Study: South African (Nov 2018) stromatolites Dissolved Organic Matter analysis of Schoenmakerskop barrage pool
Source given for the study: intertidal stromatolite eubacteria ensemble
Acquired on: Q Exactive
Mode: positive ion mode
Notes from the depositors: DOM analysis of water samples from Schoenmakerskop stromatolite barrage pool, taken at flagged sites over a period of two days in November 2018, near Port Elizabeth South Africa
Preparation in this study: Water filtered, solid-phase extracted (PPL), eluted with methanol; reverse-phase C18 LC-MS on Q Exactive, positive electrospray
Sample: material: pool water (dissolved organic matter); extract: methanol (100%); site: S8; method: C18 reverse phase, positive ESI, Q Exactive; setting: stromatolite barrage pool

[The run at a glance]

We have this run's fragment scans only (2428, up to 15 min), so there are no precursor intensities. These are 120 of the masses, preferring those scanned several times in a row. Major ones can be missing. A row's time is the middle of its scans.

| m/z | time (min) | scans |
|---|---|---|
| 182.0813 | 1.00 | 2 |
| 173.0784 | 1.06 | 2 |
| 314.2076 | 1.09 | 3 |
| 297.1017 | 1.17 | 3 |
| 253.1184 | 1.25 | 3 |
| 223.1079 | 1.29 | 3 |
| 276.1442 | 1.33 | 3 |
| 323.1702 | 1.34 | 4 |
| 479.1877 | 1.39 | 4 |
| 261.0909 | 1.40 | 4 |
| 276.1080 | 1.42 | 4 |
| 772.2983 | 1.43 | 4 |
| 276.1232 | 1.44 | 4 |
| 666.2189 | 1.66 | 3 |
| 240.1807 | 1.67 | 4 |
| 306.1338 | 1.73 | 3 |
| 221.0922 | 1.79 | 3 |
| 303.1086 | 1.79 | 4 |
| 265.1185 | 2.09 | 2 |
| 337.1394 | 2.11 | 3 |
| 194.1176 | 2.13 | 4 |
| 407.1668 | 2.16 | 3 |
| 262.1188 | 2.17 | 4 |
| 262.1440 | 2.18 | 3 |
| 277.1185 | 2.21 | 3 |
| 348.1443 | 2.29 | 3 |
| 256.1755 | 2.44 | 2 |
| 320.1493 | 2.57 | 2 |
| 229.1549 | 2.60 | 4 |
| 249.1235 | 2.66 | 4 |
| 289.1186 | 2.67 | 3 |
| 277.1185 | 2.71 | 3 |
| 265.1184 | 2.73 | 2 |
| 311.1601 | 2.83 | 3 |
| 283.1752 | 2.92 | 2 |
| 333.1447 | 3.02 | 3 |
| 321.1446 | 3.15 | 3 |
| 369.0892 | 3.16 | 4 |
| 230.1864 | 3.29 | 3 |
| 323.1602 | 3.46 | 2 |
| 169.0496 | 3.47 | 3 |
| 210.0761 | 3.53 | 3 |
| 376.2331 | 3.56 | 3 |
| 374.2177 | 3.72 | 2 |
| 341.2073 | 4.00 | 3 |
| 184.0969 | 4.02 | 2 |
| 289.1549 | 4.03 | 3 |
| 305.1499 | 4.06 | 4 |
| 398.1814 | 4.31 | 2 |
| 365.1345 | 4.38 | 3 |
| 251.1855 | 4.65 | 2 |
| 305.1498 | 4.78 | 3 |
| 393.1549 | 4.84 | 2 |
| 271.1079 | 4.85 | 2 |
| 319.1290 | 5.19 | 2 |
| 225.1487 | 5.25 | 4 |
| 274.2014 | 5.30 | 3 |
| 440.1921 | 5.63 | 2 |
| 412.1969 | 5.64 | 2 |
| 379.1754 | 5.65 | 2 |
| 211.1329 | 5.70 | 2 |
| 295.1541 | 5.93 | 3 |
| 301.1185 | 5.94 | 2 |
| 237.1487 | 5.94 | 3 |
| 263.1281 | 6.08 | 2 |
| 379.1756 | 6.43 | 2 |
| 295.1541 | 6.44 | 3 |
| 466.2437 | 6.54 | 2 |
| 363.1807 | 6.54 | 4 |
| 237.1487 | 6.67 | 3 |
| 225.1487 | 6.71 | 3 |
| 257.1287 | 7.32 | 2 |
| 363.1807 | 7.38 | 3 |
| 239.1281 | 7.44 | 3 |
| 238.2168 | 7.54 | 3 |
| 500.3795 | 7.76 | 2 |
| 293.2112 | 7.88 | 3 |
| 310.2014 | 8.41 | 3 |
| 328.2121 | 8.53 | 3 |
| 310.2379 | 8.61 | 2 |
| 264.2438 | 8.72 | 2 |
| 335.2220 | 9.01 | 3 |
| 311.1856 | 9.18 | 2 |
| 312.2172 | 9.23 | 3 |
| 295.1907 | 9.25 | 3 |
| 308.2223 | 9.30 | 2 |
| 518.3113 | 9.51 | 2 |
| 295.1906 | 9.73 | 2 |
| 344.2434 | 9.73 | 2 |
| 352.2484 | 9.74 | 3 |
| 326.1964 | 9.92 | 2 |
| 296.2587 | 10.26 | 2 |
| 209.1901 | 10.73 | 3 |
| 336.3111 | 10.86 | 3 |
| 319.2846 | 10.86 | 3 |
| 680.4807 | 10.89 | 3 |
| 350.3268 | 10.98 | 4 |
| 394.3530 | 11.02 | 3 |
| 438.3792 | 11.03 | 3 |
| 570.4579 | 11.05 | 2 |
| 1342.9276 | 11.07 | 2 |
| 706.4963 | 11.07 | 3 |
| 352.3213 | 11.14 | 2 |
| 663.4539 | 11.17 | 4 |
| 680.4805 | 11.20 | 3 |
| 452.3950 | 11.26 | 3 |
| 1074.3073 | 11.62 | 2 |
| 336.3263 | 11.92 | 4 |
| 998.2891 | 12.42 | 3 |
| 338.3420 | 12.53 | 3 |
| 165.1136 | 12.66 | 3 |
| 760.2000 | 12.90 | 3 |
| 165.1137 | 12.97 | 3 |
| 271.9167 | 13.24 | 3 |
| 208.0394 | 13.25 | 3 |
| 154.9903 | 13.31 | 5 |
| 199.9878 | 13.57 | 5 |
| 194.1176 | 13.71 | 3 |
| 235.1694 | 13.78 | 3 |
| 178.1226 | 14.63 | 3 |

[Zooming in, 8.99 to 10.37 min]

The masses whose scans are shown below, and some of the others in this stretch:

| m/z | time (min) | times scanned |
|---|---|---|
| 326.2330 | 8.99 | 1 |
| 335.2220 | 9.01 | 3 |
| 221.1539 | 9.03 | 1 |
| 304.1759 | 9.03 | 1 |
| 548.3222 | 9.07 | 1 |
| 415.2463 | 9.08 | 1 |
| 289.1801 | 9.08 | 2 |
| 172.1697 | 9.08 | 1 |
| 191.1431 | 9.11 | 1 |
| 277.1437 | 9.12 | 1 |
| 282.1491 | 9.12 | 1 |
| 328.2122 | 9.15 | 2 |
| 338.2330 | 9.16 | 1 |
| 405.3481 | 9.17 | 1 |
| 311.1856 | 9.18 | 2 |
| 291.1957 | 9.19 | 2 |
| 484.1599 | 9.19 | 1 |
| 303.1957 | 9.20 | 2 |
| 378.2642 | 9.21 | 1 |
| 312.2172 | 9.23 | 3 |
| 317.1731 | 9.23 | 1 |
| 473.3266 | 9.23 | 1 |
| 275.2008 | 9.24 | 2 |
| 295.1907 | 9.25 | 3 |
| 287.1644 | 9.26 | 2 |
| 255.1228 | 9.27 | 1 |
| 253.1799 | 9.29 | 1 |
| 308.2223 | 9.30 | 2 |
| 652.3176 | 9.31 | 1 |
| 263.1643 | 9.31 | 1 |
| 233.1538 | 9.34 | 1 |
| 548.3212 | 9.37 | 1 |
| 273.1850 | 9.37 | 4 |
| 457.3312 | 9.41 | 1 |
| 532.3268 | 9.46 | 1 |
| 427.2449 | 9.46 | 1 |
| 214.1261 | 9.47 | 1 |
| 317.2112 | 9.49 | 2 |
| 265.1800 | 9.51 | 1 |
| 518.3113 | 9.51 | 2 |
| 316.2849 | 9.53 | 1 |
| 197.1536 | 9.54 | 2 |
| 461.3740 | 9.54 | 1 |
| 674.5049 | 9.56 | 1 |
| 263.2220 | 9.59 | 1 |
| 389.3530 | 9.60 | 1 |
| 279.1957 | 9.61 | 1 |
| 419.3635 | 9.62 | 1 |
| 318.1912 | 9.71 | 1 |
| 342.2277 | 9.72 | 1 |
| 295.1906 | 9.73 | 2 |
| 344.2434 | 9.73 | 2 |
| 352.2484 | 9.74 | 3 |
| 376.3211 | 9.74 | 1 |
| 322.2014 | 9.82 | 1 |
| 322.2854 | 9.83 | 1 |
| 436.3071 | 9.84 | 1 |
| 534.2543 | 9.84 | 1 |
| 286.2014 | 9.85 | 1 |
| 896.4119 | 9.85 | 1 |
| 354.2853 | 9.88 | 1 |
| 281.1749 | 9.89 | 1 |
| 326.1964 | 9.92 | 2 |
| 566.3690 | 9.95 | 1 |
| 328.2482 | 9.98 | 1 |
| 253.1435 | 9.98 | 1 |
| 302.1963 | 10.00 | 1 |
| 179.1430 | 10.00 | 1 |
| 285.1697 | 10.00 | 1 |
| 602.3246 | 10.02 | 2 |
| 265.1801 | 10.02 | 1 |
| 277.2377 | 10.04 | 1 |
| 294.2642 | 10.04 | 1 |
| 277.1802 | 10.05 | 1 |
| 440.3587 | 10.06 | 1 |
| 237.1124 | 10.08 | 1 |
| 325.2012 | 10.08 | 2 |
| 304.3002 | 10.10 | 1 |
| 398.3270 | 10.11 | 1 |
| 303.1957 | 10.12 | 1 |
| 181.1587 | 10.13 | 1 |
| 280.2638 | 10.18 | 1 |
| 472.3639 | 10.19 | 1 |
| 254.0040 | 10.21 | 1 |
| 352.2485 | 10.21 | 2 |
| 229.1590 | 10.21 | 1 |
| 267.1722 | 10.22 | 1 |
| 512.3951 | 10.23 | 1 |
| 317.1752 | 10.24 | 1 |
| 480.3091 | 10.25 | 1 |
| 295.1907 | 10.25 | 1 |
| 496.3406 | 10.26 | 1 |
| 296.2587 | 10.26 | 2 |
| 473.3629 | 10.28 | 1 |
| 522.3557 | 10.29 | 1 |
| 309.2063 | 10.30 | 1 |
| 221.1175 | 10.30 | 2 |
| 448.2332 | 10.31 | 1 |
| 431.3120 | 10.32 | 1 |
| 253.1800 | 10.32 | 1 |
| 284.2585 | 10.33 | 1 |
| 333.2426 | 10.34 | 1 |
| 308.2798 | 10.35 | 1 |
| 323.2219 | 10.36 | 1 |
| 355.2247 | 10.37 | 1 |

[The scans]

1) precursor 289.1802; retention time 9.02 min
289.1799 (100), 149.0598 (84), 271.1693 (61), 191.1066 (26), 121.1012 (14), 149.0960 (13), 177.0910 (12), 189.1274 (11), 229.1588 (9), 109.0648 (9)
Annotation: Ion formula C18H25O3+; adduct and structure open.
Peak assignments:
109.0648 C7H9O+ (C11H16O2 lost)
149.0598 C9H9O2+ (C9H16O lost)
149.0960 C10H13O+ (C8H12O2 lost)
177.0910 C11H13O2+ (C7H12O lost)
189.1274 C13H17O+ (C5H8O2 lost)
191.1066 C12H15O2+ (C6H10O lost)
229.1588 C16H21O+ (C2H4O2 lost)
271.1693 C18H23O2+ (H2O lost)
289.1799 C18H25O3+ (precursor)

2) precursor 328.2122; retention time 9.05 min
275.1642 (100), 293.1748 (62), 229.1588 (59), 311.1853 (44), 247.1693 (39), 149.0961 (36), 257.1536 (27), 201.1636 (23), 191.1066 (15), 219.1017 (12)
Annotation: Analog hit: Isolactarorufin | CC1(C)CC2C(C1)C(C)(O)C13CC1(COC3=O)C2O | [M+NH4]+ | delta +44.0262 | +C2H4O. That gives C17H26O5 ([M+NH4]+). The formula is firmer than the structure.
Peak assignments:
149.0961 C10H13O+ (C7H17NO4 lost)
229.1588 C16H21O+
247.1693 C16H23O2+
257.1536 C17H21O2+
275.1642 C17H23O3+ (2 H2O + NH3 lost)
293.1748 C17H25O4+ (H2O + NH3 lost)
311.1853 C17H27O5+ (NH3 lost)

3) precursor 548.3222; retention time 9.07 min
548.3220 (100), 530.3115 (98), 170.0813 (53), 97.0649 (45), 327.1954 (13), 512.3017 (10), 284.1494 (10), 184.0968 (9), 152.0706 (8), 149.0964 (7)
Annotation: Ion formula C30H46NO8+; adduct and structure open.
Peak assignments:
97.0649 C6H9O+
149.0964 C10H13O+
152.0706 C8H10NO2+
170.0813 C8H12NO3+
184.0968 C9H14NO3+
284.1494 C14H22NO5+
327.1954 C21H27O3+
512.3017 C30H42NO6+ (2 H2O lost)
530.3115 C30H44NO7+ (H2O lost)
548.3220 C30H46NO8+ (precursor)

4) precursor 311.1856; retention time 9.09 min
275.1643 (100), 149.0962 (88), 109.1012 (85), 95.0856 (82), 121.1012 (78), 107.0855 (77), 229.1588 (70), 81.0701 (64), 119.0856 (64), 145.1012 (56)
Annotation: Elutes with scan 2, and together they fit one molecule, C17H26O5, as [M+NH4]+ there and [M+H]+ here. So this ion is probably C17H27O5+.
Peak assignments:
81.0701 C6H9+
95.0856 C7H11+
107.0855 C8H11+
109.1012 C8H13+
119.0856 C9H11+ (C8H16O5 lost)
145.1012 C11H13+ (C6H14O5 lost)
149.0962 C10H13O+ (C7H14O4 lost)
229.1588 C16H21O+
275.1643 C17H23O3+ (2 H2O lost)

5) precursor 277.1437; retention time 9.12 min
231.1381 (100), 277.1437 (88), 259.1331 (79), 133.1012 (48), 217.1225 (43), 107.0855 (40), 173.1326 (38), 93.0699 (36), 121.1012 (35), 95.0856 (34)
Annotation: Ion formula C16H21O4+; adduct and structure open.
Peak assignments:
93.0699 C7H9+ (C9H12O4 lost)
95.0856 C7H11+ (C9H10O4 lost)
107.0855 C8H11+ (C8H10O4 lost)
173.1326 C13H17+ (C3H4O4 lost)
217.1225 C14H17O2+ (C2H4O2 lost)
231.1381 C15H19O2+ (CH2O2 lost)
259.1331 C16H19O3+ (H2O lost)
277.1437 C16H21O4+ (precursor)

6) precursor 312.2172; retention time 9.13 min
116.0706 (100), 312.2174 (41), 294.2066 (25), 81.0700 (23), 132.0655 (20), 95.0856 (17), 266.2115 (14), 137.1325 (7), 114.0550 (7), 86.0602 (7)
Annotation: Ion formula C17H30NO4+; adduct and structure open. Likely class: Carboxylic acids and derivatives.
Peak assignments:
81.0700 C6H9+
86.0602 C4H8NO+
95.0856 C7H11+
114.0550 C5H8NO2+ (C12H22O2 lost)
116.0706 C5H10NO2+ (C12H20O2 lost)
132.0655 C5H10NO3+ (C12H20O lost)
137.1325 C10H17+ (C7H13NO4 lost)
266.2115 C16H28NO2+ (CH2O2 lost)
294.2066 C17H28NO3+ (H2O lost)
312.2174 C17H30NO4+ (precursor)

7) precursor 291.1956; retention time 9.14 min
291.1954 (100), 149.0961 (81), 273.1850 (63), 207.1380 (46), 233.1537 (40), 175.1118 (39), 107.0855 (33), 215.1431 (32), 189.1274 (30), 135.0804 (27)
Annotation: Ion formula C18H27O3+; adduct and structure open.
Peak assignments:
107.0855 C8H11+ (C10H16O3 lost)
135.0804 C9H11O+ (C9H16O2 lost)
149.0961 C10H13O+ (C8H14O2 lost)
175.1118 C12H15O+ (C6H12O2 lost)
189.1274 C13H17O+ (C5H10O2 lost)
207.1380 C13H19O2+ (C5H8O lost)
215.1431 C15H19O+ (C3H8O2 lost)
233.1537 C15H21O2+ (C3H6O lost)
273.1850 C18H25O2+ (H2O lost)
291.1954 C18H27O3+ (precursor)

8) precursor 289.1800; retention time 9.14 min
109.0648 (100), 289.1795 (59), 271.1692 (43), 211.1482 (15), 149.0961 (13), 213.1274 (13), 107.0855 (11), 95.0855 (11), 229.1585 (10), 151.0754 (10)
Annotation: Ion formula C18H25O3+; adduct and structure open.
Peak assignments:
95.0855 C7H11+ (C11H14O3 lost)
107.0855 C8H11+ (C10H14O3 lost)
109.0648 C7H9O+ (C11H16O2 lost)
149.0961 C10H13O+ (C8H12O2 lost)
151.0754 C9H11O2+ (C9H14O lost)
211.1482 C16H19+ (C2H6O3 lost)
213.1274 C15H17O+ (C3H8O2 lost)
229.1585 C16H21O+ (C2H4O2 lost)
271.1692 C18H23O2+ (H2O lost)
289.1795 C18H25O3+ (precursor)

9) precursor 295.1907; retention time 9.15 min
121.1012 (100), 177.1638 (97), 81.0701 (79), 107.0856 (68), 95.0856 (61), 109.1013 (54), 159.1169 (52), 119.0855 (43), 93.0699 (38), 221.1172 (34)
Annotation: Ion formula C17H27O4+; adduct and structure open.
Peak assignments:
81.0701 C6H9+
93.0699 C7H9+
95.0856 C7H11+
107.0856 C8H11+ (C9H16O4 lost)
109.1013 C8H13+ (C9H14O4 lost)
119.0855 C9H11+ (C8H16O4 lost)
159.1169 C12H15+ (C5H12O4 lost)
177.1638 C13H21+ (C4H6O4 lost)
221.1172 C13H17O3+ (C4H10O lost)

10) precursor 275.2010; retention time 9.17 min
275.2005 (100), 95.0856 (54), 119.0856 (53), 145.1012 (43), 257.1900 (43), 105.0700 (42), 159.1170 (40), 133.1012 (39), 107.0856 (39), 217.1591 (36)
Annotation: Ion formula C18H27O2+; adduct and structure open. Likely class: Fatty Acyls.
Peak assignments:
95.0856 C7H11+ (C11H16O2 lost)
105.0700 C8H9+ (C10H18O2 lost)
107.0856 C8H11+ (C10H16O2 lost)
119.0856 C9H11+ (C9H16O2 lost)
145.1012 C11H13+ (C7H14O2 lost)
159.1170 C12H15+ (C6H12O2 lost)
217.1591 C15H21O+ (C3H6O lost)
257.1900 C18H25O+ (H2O lost)
275.2005 C18H27O2+ (precursor)

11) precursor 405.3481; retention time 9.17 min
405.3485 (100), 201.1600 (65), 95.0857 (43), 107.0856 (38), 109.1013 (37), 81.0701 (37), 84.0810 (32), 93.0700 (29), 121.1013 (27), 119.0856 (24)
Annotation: Ranked ion formulas (unconfirmed): C25H45N2O2+ 0.75. Top candidate: [M+H]+ of C25H44N2O2. Assuming C25H45N2O2+: assigned ions: 201.1600 C10H21N2O2+, 119.0856 C9H11+, 109.1013 C8H13+, 107.0856 C8H11+, 95.0857 C7H11+, 93.0700 C7H9+, 84.0810 C5H10N+, 81.0701 C6H9+. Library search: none.

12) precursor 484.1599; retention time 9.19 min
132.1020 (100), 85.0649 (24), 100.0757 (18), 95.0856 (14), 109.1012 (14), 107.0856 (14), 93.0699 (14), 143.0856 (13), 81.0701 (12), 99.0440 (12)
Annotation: Ranked ion formulas (unconfirmed): C25H26NO9+ 0.65; C17H30N3O11S+ 0.11. Assuming C25H26NO9+: assigned ions: 143.0856 C11H11+, 109.1012 C8H13+, 107.0856 C8H11+, 99.0440 C5H7O2+, 95.0856 C7H11+, 93.0699 C7H9+, 85.0649 C5H9O+, 81.0701 C6H9+. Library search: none.

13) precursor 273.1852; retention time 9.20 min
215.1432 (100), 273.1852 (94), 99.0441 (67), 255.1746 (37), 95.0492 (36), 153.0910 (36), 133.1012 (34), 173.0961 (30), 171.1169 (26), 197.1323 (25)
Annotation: Ion formula C18H25O2+; adduct and structure open.
Peak assignments:
95.0492 C6H7O+ (C12H18O lost)
99.0441 C5H7O2+ (C13H18 lost)
153.0910 C9H13O2+ (C9H12 lost)
171.1169 C13H15+ (C5H10O2 lost)
173.0961 C12H13O+ (C6H12O lost)
197.1323 C15H17+ (C3H8O2 lost)
215.1432 C15H19O+ (C3H6O lost)
255.1746 C18H23O+ (H2O lost)
273.1852 C18H25O2+ (precursor)

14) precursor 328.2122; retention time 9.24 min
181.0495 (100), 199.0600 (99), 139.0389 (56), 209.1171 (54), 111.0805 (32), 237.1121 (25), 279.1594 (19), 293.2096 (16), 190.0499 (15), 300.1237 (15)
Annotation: Ion formula C17H30NO5+; adduct and structure open. This scan alone may not settle the call.
Peak assignments:
111.0805 C7H11O+
139.0389 C7H7O3+ (C10H23NO2 lost)
199.0600 C9H11O5+ (C8H19N lost)
209.1171 C12H17O3+ (C5H13NO2 lost)
279.1594 C16H23O4+

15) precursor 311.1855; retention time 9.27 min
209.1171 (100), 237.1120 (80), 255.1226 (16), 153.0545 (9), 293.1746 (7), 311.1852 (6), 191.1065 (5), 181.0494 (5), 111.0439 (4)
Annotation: This mass peaks at the same time as that of scan 2, and the two masses fit one molecule, C17H26O5, as [M+NH4]+ there and [M+H]+ here. So this ion is probably C17H27O5+.
Peak assignments:
111.0439 C6H7O2+
153.0545 C8H9O3+ (C9H18O2 lost)
181.0494 C9H9O4+ (C8H18O lost)
191.1065 C12H15O2+ (C5H12O3 lost)
209.1171 C12H17O3+ (C5H10O2 lost)
237.1120 C13H17O4+ (C4H10O lost)
255.1226 C13H19O5+ (C4H8 lost)
293.1746 C17H25O4+ (H2O lost)
311.1852 C17H27O5+ (precursor)

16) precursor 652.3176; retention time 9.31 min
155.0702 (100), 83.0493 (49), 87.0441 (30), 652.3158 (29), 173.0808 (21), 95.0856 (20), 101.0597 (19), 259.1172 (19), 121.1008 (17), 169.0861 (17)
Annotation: Ion formula C29H50NO15+; adduct and structure open. Likely class: Carboxylic acids and derivatives. This scan alone may not settle the call.
Peak assignments:
83.0493 C5H7O+
87.0441 C4H7O2+
95.0856 C7H11+
101.0597 C5H9O2+
155.0702 C8H11O3+
169.0861 C9H13O3+
173.0808 C8H13O4+
259.1172 C12H19O6+
652.3158 C29H50NO15+ (precursor)

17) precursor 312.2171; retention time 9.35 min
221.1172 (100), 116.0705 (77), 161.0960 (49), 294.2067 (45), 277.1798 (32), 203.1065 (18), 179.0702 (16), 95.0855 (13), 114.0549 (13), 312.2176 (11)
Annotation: Likely formula C17H29NO4 ([M+H]+, ion C17H30NO4+). Likely class: Carboxylic acids and derivatives.
Peak assignments:
95.0855 C7H11+
114.0549 C5H8NO2+ (C12H22O2 lost)
116.0705 C5H10NO2+ (C12H20O2 lost)
161.0960 C11H13O+
277.1798 C17H25O3+ (H2O + NH3 lost)
294.2067 C17H28NO3+ (H2O lost)
312.2176 C17H30NO4+ (precursor)

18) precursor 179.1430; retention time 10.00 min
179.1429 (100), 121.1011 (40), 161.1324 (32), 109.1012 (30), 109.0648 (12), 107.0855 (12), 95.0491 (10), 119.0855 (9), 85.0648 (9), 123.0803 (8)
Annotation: Ion formula C12H19O+; adduct and structure open.
Peak assignments:
85.0648 C5H9O+ (C7H10 lost)
95.0491 C6H7O+ (C6H12 lost)
107.0855 C8H11+ (C4H8O lost)
109.0648 C7H9O+ (C5H10 lost)
109.1012 C8H13+ (C4H6O lost)
119.0855 C9H11+ (C3H8O lost)
123.0803 C8H11O+ (C4H8 lost)
161.1324 C12H17+ (H2O lost)
179.1429 C12H19O+ (precursor)

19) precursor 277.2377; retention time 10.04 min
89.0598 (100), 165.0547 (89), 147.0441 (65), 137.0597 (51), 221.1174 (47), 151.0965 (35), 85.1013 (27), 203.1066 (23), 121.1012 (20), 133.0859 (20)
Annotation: [M+H]+ of C15H32O4; a weak lead is 2-[2-(2-nonoxyethoxy)ethoxy]ethanol, CCCCCCCCCOCCOCCOCCO or something close to it.
Ranked candidates for C15H32O4 [M+H]+:
2-[2-(2-nonoxyethoxy)ethoxy]ethanol, CCCCCCCCCOCCOCCOCCO (0.33)
other (0.67)
Peak assignments:
85.1013 C6H13+ (C9H20O4 lost)
151.0965 C6H15O4+ (C9H18 lost)

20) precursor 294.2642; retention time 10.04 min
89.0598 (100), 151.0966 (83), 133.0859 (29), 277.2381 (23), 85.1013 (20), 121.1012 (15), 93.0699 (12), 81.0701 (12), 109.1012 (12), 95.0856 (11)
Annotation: Elutes with scan 19, and the two masses fit one molecule, C15H32O4, as [M+H]+ there and [M+NH4]+ here. So this ion is probably C15H36NO4+.
Ranked candidates for C15H32O4 [M+NH4]+:
2-[2-(2-nonoxyethoxy)ethoxy]ethanol, CCCCCCCCCOCCOCCOCCO (0.45)
2-[2-[2-(7-methyloctoxy)ethoxy]ethoxy]ethanol, CC(C)CCCCCCOCCOCCOCCO (0.04)
other (0.51)
Peak assignments:
81.0701 C6H9+
85.1013 C6H13+
93.0699 C7H9+
95.0856 C7H11+
109.1012 C8H13+
151.0966 C6H15O4+ (C9H21N lost)
277.2381 C15H33O4+ (NH3 lost)

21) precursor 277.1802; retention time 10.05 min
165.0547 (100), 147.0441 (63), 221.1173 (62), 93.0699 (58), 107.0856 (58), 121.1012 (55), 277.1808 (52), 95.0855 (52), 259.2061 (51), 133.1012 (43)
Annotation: Ion formula C17H25O3+; adduct and structure open.
Peak assignments:
93.0699 C7H9+ (C10H16O3 lost)
95.0855 C7H11+ (C10H14O3 lost)
107.0856 C8H11+ (C9H14O3 lost)
147.0441 C9H7O2+ (C8H18O lost)
165.0547 C9H9O3+ (C8H16 lost)
221.1173 C13H17O3+ (C4H8 lost)
277.1808 C17H25O3+ (precursor)

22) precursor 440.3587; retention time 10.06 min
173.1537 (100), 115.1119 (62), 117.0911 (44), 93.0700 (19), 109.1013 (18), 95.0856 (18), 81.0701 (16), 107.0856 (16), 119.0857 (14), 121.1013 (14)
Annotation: Likely formula C22H46O7 ([M+NH4]+, ion C22H50NO7+). Likely class: Organooxygen compounds.
Ranked candidates for C22H46O7 [M+NH4]+:
CCCCOCC(C)OCC(C)OCC(C)OCC(C)OCC(C)OCC(C)O (0.24)
CCCCOC(C)COC(C)COC(C)COC(C)COC(C)COC(C)CO (0.07)
other (0.69)
Peak assignments:
81.0701 C6H9+
93.0700 C7H9+
95.0856 C7H11+
107.0856 C8H11+
109.1013 C8H13+
115.1119 C7H15O+
117.0911 C6H13O2+
119.0857 C9H11+
173.1537 C10H21O2+

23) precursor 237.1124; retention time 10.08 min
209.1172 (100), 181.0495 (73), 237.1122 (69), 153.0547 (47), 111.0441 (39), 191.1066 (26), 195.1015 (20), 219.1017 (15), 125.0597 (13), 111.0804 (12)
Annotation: Ion formula C13H17O4+; adduct and structure open.
Peak assignments:
111.0441 C6H7O2+ (C7H10O2 lost)
111.0804 C7H11O+ (C6H6O3 lost)
125.0597 C7H9O2+ (C6H8O2 lost)
153.0547 C8H9O3+ (C5H8O lost)
181.0495 C9H9O4+ (C4H8 lost)
191.1066 C12H15O2+ (CH2O2 lost)
195.1015 C11H15O3+ (C2H2O lost)
209.1172 C12H17O3+ (CO lost)
219.1017 C13H15O3+ (H2O lost)
237.1122 C13H17O4+ (precursor)

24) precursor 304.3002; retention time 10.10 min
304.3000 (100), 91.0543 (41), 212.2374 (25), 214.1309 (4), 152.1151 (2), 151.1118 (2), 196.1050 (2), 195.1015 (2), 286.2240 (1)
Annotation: Benzododecinium, CCCCCCCCCCCC[N+](C)(C)Cc1ccccc1 or a close isomer (C21H38N, [M]+). Likely class: Benzene and substituted derivatives.
Peak assignments:
91.0543 C7H7+
212.2374 C14H30N+ (C7H8 lost)
304.3000 C21H38N+ (precursor)

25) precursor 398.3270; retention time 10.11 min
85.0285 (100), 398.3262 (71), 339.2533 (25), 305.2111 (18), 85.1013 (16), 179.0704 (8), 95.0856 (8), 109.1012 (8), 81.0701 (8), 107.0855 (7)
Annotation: [M+H]+ of CAR 16:1, C23H43NO4 (rule-based lipid annotation). The chain is known only by its carbons and double bonds.
Peak assignments:
81.0701 C6H9+
85.0285 C4H5O2+
85.1013 C6H13+
95.0856 C7H11+
107.0855 C8H11+
109.1012 C8H13+
179.0704 C10H11O3+
339.2533 C20H35O4+ (C3H9N lost)
398.3262 C23H44NO4+ (precursor)

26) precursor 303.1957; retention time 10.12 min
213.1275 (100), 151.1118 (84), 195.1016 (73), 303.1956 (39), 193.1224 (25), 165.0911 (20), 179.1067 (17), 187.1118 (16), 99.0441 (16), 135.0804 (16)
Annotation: Ion formula C19H27O3+; adduct and structure open.
Peak assignments:
99.0441 C5H7O2+
135.0804 C9H11O+ (C10H16O2 lost)
151.1118 C10H15O+ (C9H12O2 lost)
165.0911 C10H13O2+ (C9H14O lost)
179.1067 C11H15O2+ (C8H12O lost)
187.1118 C13H15O+ (C6H12O2 lost)
193.1224 C12H17O2+ (C7H10O lost)
195.1016 C11H15O3+ (C8H12 lost)
213.1275 C15H17O+ (C4H10O2 lost)
303.1956 C19H27O3+ (precursor)

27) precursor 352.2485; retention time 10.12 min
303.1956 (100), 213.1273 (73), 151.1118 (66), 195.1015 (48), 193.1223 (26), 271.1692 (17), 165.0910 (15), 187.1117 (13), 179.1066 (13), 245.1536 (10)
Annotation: Likely formula C20H30O4 ([M+NH4]+, ion C20H34NO4+).
Peak assignments:
151.1118 C10H15O+
165.0910 C10H13O2+ (C10H21NO2 lost)
179.1066 C11H15O2+ (C9H19NO2 lost)
187.1117 C13H15O+
193.1223 C12H17O2+ (C8H17NO2 lost)
195.1015 C11H15O3+ (C9H19NO lost)
271.1692 C18H23O2+
303.1956 C19H27O3+

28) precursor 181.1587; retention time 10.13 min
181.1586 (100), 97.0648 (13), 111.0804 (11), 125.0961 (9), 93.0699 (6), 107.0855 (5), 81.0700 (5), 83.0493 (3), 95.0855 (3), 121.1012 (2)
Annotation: Ion formula C12H21O+; adduct and structure open.
Peak assignments:
81.0700 C6H9+ (C6H12O lost)
83.0493 C5H7O+ (C7H14 lost)
93.0699 C7H9+ (C5H12O lost)
95.0855 C7H11+ (C5H10O lost)
97.0648 C6H9O+ (C6H12 lost)
107.0855 C8H11+ (C4H10O lost)
111.0804 C7H11O+ (C5H10 lost)
125.0961 C8H13O+ (C4H8 lost)
181.1586 C12H21O+ (precursor)

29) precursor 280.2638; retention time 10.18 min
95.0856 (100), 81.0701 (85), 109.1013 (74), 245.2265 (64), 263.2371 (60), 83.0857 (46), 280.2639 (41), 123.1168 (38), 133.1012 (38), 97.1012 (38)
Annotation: Ion formula C18H34NO+; adduct and structure open.
Peak assignments:
81.0701 C6H9+ (C12H25NO lost)
83.0857 C6H11+ (C12H23NO lost)
95.0856 C7H11+ (C11H23NO lost)
97.1012 C7H13+ (C11H21NO lost)
109.1013 C8H13+ (C10H21NO lost)
123.1168 C9H15+ (C9H19NO lost)
245.2265 C18H29+ (H2O + NH3 lost)
263.2371 C18H31O+ (NH3 lost)
280.2639 C18H34NO+ (precursor)

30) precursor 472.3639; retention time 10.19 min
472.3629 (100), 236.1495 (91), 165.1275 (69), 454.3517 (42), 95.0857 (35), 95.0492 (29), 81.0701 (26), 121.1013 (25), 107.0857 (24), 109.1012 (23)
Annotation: lyso-DGTS or lyso-DGTA betaine lipid; LDGTS 16:1; C26H49NO6; [M+H]+. Double-bond position and branching are not determined.
Peak assignments:
81.0701 C6H9+
95.0492 C6H7O+
95.0857 C7H11+
107.0857 C8H11+
109.1012 C8H13+
165.1275 C11H17O+
236.1495 C10H22NO5+
454.3517 C26H48NO5+ (H2O lost)
472.3629 C26H50NO6+ (precursor)

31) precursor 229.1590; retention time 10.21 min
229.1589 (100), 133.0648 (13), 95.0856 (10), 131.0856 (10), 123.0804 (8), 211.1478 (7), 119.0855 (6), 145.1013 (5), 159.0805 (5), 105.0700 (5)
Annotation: Ion formula C16H21O+; adduct and structure open.
Peak assignments:
95.0856 C7H11+ (C9H10O lost)
105.0700 C8H9+ (C8H12O lost)
119.0855 C9H11+ (C7H10O lost)
123.0804 C8H11O+ (C8H10 lost)
131.0856 C10H11+ (C6H10O lost)
133.0648 C9H9O+ (C7H12 lost)
145.1013 C11H13+ (C5H8O lost)
159.0805 C11H11O+ (C5H10 lost)
211.1478 C16H19+ (H2O lost)
229.1589 C16H21O+ (precursor)

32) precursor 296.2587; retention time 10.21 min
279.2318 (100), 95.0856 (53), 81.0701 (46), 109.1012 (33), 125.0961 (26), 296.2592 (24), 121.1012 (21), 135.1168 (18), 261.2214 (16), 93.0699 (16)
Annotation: Ion formula C18H34NO2+; adduct and structure open.
Peak assignments:
81.0701 C6H9+
93.0699 C7H9+
95.0856 C7H11+
109.1012 C8H13+ (C10H21NO2 lost)
125.0961 C8H13O+ (C10H21NO lost)
135.1168 C10H15+ (C8H19NO2 lost)
261.2214 C18H29O+ (H2O + NH3 lost)
279.2318 C18H31O2+ (NH3 lost)
296.2592 C18H34NO2+ (precursor)

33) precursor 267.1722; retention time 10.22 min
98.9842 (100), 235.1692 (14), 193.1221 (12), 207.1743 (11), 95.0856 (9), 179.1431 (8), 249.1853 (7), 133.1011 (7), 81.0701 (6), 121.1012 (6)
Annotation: Likely formula C12H27O4P ([M+H]+, ion C12H28O4P+).
Ranked candidates for C12H27O4P [M+H]+:
Tributyl phosphate, CCCCOP(=O)(OCCCC)OCCCC (0.16)
other (0.84)
Peak assignments:
81.0701 C6H9+
95.0856 C7H11+
98.9842 H4O4P+ (C12H24 lost)
179.1431 C12H19O+

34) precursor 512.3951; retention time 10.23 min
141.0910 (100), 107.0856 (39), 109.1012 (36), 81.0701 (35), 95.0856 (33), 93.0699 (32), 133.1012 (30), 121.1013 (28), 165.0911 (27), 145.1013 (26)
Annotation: Likely formula C29H50O6 ([M+NH4]+, ion C29H54NO6+).
Ranked candidates for C29H50O6 [M+NH4]+:
CC(C)(O)C1CCC(C)(C2CCC(C)(C3CCC(C(C)(O)CCC=CCCC4OC4(C)C)O3)O2)O1 (0.12)
other (0.88)
Peak assignments:
81.0701 C6H9+
93.0699 C7H9+
95.0856 C7H11+
107.0856 C8H11+
109.1012 C8H13+
141.0910 C8H13O2+
145.1013 C11H13+
165.0911 C10H13O2+

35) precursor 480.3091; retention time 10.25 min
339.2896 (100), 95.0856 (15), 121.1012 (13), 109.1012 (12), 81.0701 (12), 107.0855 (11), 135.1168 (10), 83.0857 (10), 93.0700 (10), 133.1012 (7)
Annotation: Level 3: LPE 18:1 | C23H46NO7P | [M+H]+.
Peak assignments:
81.0701 C6H9+
83.0857 C6H11+
93.0700 C7H9+
95.0856 C7H11+
107.0855 C8H11+
109.1012 C8H13+
135.1168 C10H15+
339.2896 C21H39O3+ (C2H8NO4P lost)

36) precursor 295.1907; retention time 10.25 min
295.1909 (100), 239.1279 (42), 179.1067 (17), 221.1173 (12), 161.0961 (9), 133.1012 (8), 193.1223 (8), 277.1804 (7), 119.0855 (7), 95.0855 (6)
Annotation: Likely formula C17H26O4 ([M+H]+, ion C17H27O4+).
Ranked candidates for C17H26O4 [M+H]+:
CC(C)COC(=O)C1C2CC3C1OC(=O)C3(C)C2C(C)C (0.05)
CC(C)COC(=O)C1C2CC3C(C(=O)OC31C)C2C(C)C (0.04)
CC(C)CC12CCC3C(C)CCC4CC(=O)OC(O1)C43O2 (0.04)
other (0.87)
Peak assignments:
95.0855 C7H11+
119.0855 C9H11+ (C8H16O4 lost)
161.0961 C11H13O+ (C6H14O3 lost)
179.1067 C11H15O2+ (C6H12O2 lost)
193.1223 C12H17O2+ (C5H10O2 lost)
221.1173 C13H17O3+ (C4H10O lost)
239.1279 C13H19O4+ (C4H8 lost)
277.1804 C17H25O3+ (H2O lost)
295.1909 C17H27O4+ (precursor)

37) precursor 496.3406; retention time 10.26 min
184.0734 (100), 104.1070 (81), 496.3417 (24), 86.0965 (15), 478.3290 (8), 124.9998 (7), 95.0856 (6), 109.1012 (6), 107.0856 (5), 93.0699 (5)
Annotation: [M+H]+ of LPC 16:0, C24H50NO7P (rule-based lipid annotation).
Peak assignments:
86.0965 C5H12N+
93.0699 C7H9+
95.0856 C7H11+
104.1070 C5H14NO+
107.0856 C8H11+
109.1012 C8H13+
124.9998 C2H6O4P+
184.0734 C5H15NO4P+
478.3290 C24H49NO6P+ (H2O lost)
496.3417 C24H51NO7P+ (precursor)

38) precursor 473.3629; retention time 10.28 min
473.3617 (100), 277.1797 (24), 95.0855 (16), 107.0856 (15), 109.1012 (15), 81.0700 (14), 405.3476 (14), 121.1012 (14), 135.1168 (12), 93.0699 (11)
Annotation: Ion formula C30H49O4+; adduct and structure open.
Peak assignments:
81.0700 C6H9+
93.0699 C7H9+
95.0855 C7H11+
107.0856 C8H11+
109.1012 C8H13+
135.1168 C10H15+
277.1797 C17H25O3+ (C13H24O lost)
473.3617 C30H49O4+ (precursor)

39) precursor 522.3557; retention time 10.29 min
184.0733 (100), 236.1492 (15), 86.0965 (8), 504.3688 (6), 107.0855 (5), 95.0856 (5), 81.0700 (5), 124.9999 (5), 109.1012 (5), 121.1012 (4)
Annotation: Ion formula C26H53NO7P+; adduct and structure open. Likely class: Glycerophospholipids.
Peak assignments:
81.0700 C6H9+
86.0965 C5H12N+
95.0856 C7H11+
107.0855 C8H11+
109.1012 C8H13+
124.9999 C2H6O4P+
184.0733 C5H15NO4P+

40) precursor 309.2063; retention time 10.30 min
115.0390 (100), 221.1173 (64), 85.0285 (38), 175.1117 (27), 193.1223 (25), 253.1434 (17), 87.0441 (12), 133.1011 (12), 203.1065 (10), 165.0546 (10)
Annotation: Ion formula C18H29O4+; adduct and structure open.
Peak assignments:
85.0285 C4H5O2+
87.0441 C4H7O2+
115.0390 C5H7O3+ (C13H22O lost)
165.0546 C9H9O3+ (C9H20O lost)
175.1117 C12H15O+ (C6H14O3 lost)
193.1223 C12H17O2+ (C6H12O2 lost)
221.1173 C13H17O3+ (C5H12O lost)
253.1434 C14H21O4+ (C4H8 lost)

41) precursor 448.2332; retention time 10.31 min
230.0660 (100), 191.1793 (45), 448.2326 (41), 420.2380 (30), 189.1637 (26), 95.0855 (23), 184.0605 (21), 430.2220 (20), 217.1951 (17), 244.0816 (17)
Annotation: Likely formula C24H33NO7 ([M+H]+, ion C24H34NO7+).
Peak assignments:
95.0855 C7H11+
184.0605 C8H10NO4+
189.1637 C14H21+
191.1793 C14H23+
217.1951 C16H25+
230.0660 C9H12NO6+
244.0816 C10H14NO6+
420.2380 C23H34NO6+ (CO lost)
430.2220 C24H32NO6+ (H2O lost)
448.2326 C24H34NO7+ (precursor)

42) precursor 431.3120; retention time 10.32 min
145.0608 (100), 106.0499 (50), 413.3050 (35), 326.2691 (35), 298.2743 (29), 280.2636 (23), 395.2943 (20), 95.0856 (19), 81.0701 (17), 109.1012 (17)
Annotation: Likely formula C22H42N2O6 ([M+H]+, ion C22H43N2O6+). Likely class: Carboxylic acids and derivatives.
Peak assignments:
81.0701 C6H9+
95.0856 C7H11+
106.0499 C3H8NO3+
109.1012 C8H13+
145.0608 C5H9N2O3+
280.2636 C18H34NO+ (C4H9NO5 lost)
298.2743 C18H36NO2+ (C4H7NO4 lost)
326.2691 C19H36NO3+ (C3H7NO3 lost)

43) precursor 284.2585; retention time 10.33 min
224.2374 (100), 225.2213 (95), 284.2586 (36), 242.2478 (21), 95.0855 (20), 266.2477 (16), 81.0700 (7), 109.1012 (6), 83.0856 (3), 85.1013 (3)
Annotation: Likely formula C17H33NO2 ([M+H]+, ion C17H34NO2+).
Ranked candidates for C17H33NO2 [M+H]+:
CCCCCCCCCCCC(=O)CCCNC(C)=O (in silico) (0.16)
other (0.84)
Peak assignments:
81.0700 C6H9+
95.0855 C7H11+ (C10H23NO2 lost)
109.1012 C8H13+ (C9H21NO2 lost)
224.2374 C15H30N+ (C2H4O2 lost)
225.2213 C15H29O+ (C2H5NO lost)
242.2478 C15H32NO+ (C2H2O lost)
266.2477 C17H32NO+ (H2O lost)
284.2586 C17H34NO2+ (precursor)

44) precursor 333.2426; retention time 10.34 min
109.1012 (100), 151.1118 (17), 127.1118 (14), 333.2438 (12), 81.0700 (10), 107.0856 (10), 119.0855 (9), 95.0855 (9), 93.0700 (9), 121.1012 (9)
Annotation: Ion formula C21H33O3+; adduct and structure open.
Peak assignments:
81.0700 C6H9+
93.0700 C7H9+
95.0855 C7H11+
107.0856 C8H11+
109.1012 C8H13+
119.0855 C9H11+
127.1118 C8H15O+
151.1118 C10H15O+ (C11H18O2 lost)
333.2438 C21H33O3+ (precursor)

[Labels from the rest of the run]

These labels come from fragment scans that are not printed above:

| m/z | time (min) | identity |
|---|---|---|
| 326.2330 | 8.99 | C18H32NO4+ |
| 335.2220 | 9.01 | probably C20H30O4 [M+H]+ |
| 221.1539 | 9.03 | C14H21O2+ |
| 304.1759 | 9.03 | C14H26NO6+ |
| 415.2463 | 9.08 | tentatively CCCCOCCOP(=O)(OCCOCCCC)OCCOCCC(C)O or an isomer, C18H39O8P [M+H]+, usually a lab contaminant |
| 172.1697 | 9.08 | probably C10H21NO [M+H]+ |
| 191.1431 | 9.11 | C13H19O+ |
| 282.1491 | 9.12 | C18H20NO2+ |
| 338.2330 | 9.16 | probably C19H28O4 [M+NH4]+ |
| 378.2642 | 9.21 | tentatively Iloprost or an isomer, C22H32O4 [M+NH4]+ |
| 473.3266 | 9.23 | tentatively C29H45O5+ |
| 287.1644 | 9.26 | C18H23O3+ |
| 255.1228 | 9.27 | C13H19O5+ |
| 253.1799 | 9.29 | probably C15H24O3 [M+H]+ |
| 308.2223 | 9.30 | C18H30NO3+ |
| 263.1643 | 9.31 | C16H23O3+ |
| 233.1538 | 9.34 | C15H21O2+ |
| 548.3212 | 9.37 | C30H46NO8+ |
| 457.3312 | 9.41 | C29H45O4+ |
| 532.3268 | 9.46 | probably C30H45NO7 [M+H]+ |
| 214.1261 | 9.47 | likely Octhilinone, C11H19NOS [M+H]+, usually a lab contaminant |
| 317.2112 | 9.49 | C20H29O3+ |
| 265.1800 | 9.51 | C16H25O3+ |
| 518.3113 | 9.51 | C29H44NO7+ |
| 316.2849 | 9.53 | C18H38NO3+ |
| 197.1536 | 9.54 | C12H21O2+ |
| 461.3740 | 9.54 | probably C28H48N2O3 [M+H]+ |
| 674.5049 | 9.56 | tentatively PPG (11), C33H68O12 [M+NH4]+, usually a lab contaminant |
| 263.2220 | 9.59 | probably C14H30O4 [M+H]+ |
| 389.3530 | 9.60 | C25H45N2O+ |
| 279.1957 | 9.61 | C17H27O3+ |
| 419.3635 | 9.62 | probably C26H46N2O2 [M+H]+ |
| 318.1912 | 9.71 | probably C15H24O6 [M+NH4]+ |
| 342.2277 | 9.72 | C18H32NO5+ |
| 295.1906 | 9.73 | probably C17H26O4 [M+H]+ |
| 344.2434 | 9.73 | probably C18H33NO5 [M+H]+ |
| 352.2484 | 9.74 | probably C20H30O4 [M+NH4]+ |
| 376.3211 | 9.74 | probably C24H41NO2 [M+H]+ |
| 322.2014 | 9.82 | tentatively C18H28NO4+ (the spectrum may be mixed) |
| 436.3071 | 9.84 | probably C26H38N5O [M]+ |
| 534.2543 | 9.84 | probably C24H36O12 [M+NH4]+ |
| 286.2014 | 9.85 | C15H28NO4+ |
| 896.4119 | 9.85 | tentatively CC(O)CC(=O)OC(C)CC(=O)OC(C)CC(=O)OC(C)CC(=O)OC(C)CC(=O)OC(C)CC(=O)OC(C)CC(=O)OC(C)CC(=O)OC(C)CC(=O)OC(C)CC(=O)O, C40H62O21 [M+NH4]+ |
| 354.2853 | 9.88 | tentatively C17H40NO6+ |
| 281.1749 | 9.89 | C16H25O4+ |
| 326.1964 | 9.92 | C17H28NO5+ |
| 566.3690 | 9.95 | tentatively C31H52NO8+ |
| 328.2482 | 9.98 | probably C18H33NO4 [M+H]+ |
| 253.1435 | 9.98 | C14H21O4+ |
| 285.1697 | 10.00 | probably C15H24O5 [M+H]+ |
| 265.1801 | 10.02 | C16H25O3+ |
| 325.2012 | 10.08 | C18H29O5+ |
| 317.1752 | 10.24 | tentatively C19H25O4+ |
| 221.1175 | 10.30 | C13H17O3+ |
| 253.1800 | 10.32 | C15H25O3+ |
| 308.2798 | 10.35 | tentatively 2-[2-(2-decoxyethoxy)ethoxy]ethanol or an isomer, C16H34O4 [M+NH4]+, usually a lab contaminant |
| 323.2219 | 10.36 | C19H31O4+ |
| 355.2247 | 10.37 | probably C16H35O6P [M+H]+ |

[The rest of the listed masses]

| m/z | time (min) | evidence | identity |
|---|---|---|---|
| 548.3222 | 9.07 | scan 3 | C30H46NO8+ |
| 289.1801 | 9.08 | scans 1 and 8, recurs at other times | C18H25O3+ (perhaps background, or a peak's tail) |
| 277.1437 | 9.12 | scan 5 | C16H21O4+ |
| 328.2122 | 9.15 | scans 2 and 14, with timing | probably [M+NH4]+ of the molecule that gives 311.1856 (C17H26O5) |
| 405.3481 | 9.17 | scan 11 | no label |
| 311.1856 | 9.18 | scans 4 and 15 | probably C17H26O5 [M+H]+ |
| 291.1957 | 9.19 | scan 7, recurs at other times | C18H27O3+ (perhaps background, or a peak's tail) |
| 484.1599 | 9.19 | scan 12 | no label |
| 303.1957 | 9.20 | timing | probably [M+H-H2O]+ of the molecule that gives 338.2330 (C19H28O4) |
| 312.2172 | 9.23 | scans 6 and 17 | probably C17H29NO4 [M+H]+ |
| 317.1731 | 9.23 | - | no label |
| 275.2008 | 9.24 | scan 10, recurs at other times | C18H27O2+ (perhaps background, or a peak's tail) |
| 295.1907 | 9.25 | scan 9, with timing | probably [M+H-NH3]+ of the molecule that gives 312.2172 (C17H29NO4) |
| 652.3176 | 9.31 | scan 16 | probably C29H50NO15+ |
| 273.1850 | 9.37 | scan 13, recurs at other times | C18H25O2+ (perhaps background, or a peak's tail) |
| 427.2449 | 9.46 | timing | probably [2M+H]+ of the molecule that gives 214.1261 (likely Octhilinone), usually a lab contaminant |
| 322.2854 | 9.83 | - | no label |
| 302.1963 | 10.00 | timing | probably [M+NH4]+ of the molecule that gives 285.1697 (C15H24O5) |
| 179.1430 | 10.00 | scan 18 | C12H19O+ |
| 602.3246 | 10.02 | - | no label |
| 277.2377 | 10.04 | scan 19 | tentatively 2-[2-(2-nonoxyethoxy)ethoxy]ethanol or an isomer, C15H32O4 [M+H]+, usually a lab contaminant |
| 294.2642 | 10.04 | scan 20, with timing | probably [M+NH4]+ of the molecule that gives 277.2377 (tentatively 2-[2-(2-nonoxyethoxy)ethoxy]ethanol or an isomer), usually a lab contaminant |
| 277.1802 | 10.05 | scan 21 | C17H25O3+ |
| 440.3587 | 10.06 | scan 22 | probably C22H46O7 [M+NH4]+ |
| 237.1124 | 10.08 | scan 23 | C13H17O4+ |
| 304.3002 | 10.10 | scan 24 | Benzododecinium or an isomer, C21H38N [M]+, usually a lab contaminant |
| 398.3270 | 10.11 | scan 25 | CAR 16:1, C23H43NO4 [M+H]+ |
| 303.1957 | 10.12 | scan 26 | C19H27O3+ |
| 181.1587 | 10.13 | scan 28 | C12H21O+ |
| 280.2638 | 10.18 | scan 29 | C18H34NO+ |
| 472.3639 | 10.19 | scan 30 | LDGTS 16:1, C26H49NO6 [M+H]+ |
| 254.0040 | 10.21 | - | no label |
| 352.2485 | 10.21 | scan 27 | probably C20H30O4 [M+NH4]+ |
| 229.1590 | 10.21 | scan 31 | C16H21O+ |
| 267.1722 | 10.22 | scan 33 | probably C12H27O4P [M+H]+ |
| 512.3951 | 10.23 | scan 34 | probably C29H50O6 [M+NH4]+ |
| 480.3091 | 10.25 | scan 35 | LPE 18:1, C23H46NO7P [M+H]+ |
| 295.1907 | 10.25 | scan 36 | probably C17H26O4 [M+H]+ |
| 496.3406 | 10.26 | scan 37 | LPC 16:0, C24H50NO7P [M+H]+ |
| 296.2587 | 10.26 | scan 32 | C18H34NO2+ |
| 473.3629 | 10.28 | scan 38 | C30H49O4+ |
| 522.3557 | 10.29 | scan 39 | C26H53NO7P+ |
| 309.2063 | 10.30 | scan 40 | C18H29O4+ |
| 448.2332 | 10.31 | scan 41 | probably C24H33NO7 [M+H]+ |
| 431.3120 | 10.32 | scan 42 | probably C22H42N2O6 [M+H]+ |
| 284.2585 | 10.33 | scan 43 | probably C17H33NO2 [M+H]+ |
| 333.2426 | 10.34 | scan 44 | C21H33O3+ |

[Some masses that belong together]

- At 9.16 min, 2 masses probably come from one molecule, C19H28O4: 338.2330 [M+NH4]+ and 303.1957 [M+H-H2O]+.
- At 9.18 min, 2 masses probably come from one molecule, C17H26O5: 311.1856 [M+H]+ and 328.2122 [M+NH4]+.
- At 9.23 min, 2 masses probably come from one molecule, C17H29NO4: 312.2172 [M+H]+ and 295.1907 [M+H-NH3]+.
- At 9.47 min, 2 masses probably come from one molecule, likely Octhilinone (C11H19NOS), usually a lab contaminant: 214.1261 [M+H]+ and 427.2449 [2M+H]+.
- At 10.00 min, 2 masses probably come from one molecule, C15H24O5: 285.1697 [M+H]+ and 302.1963 [M+NH4]+.
- At 10.04 min, 2 masses probably come from one molecule, tentatively 2-[2-(2-nonoxyethoxy)ethoxy]ethanol or an isomer (C15H32O4), usually a lab contaminant: 277.2377 [M+H]+ and 294.2642 [M+NH4]+.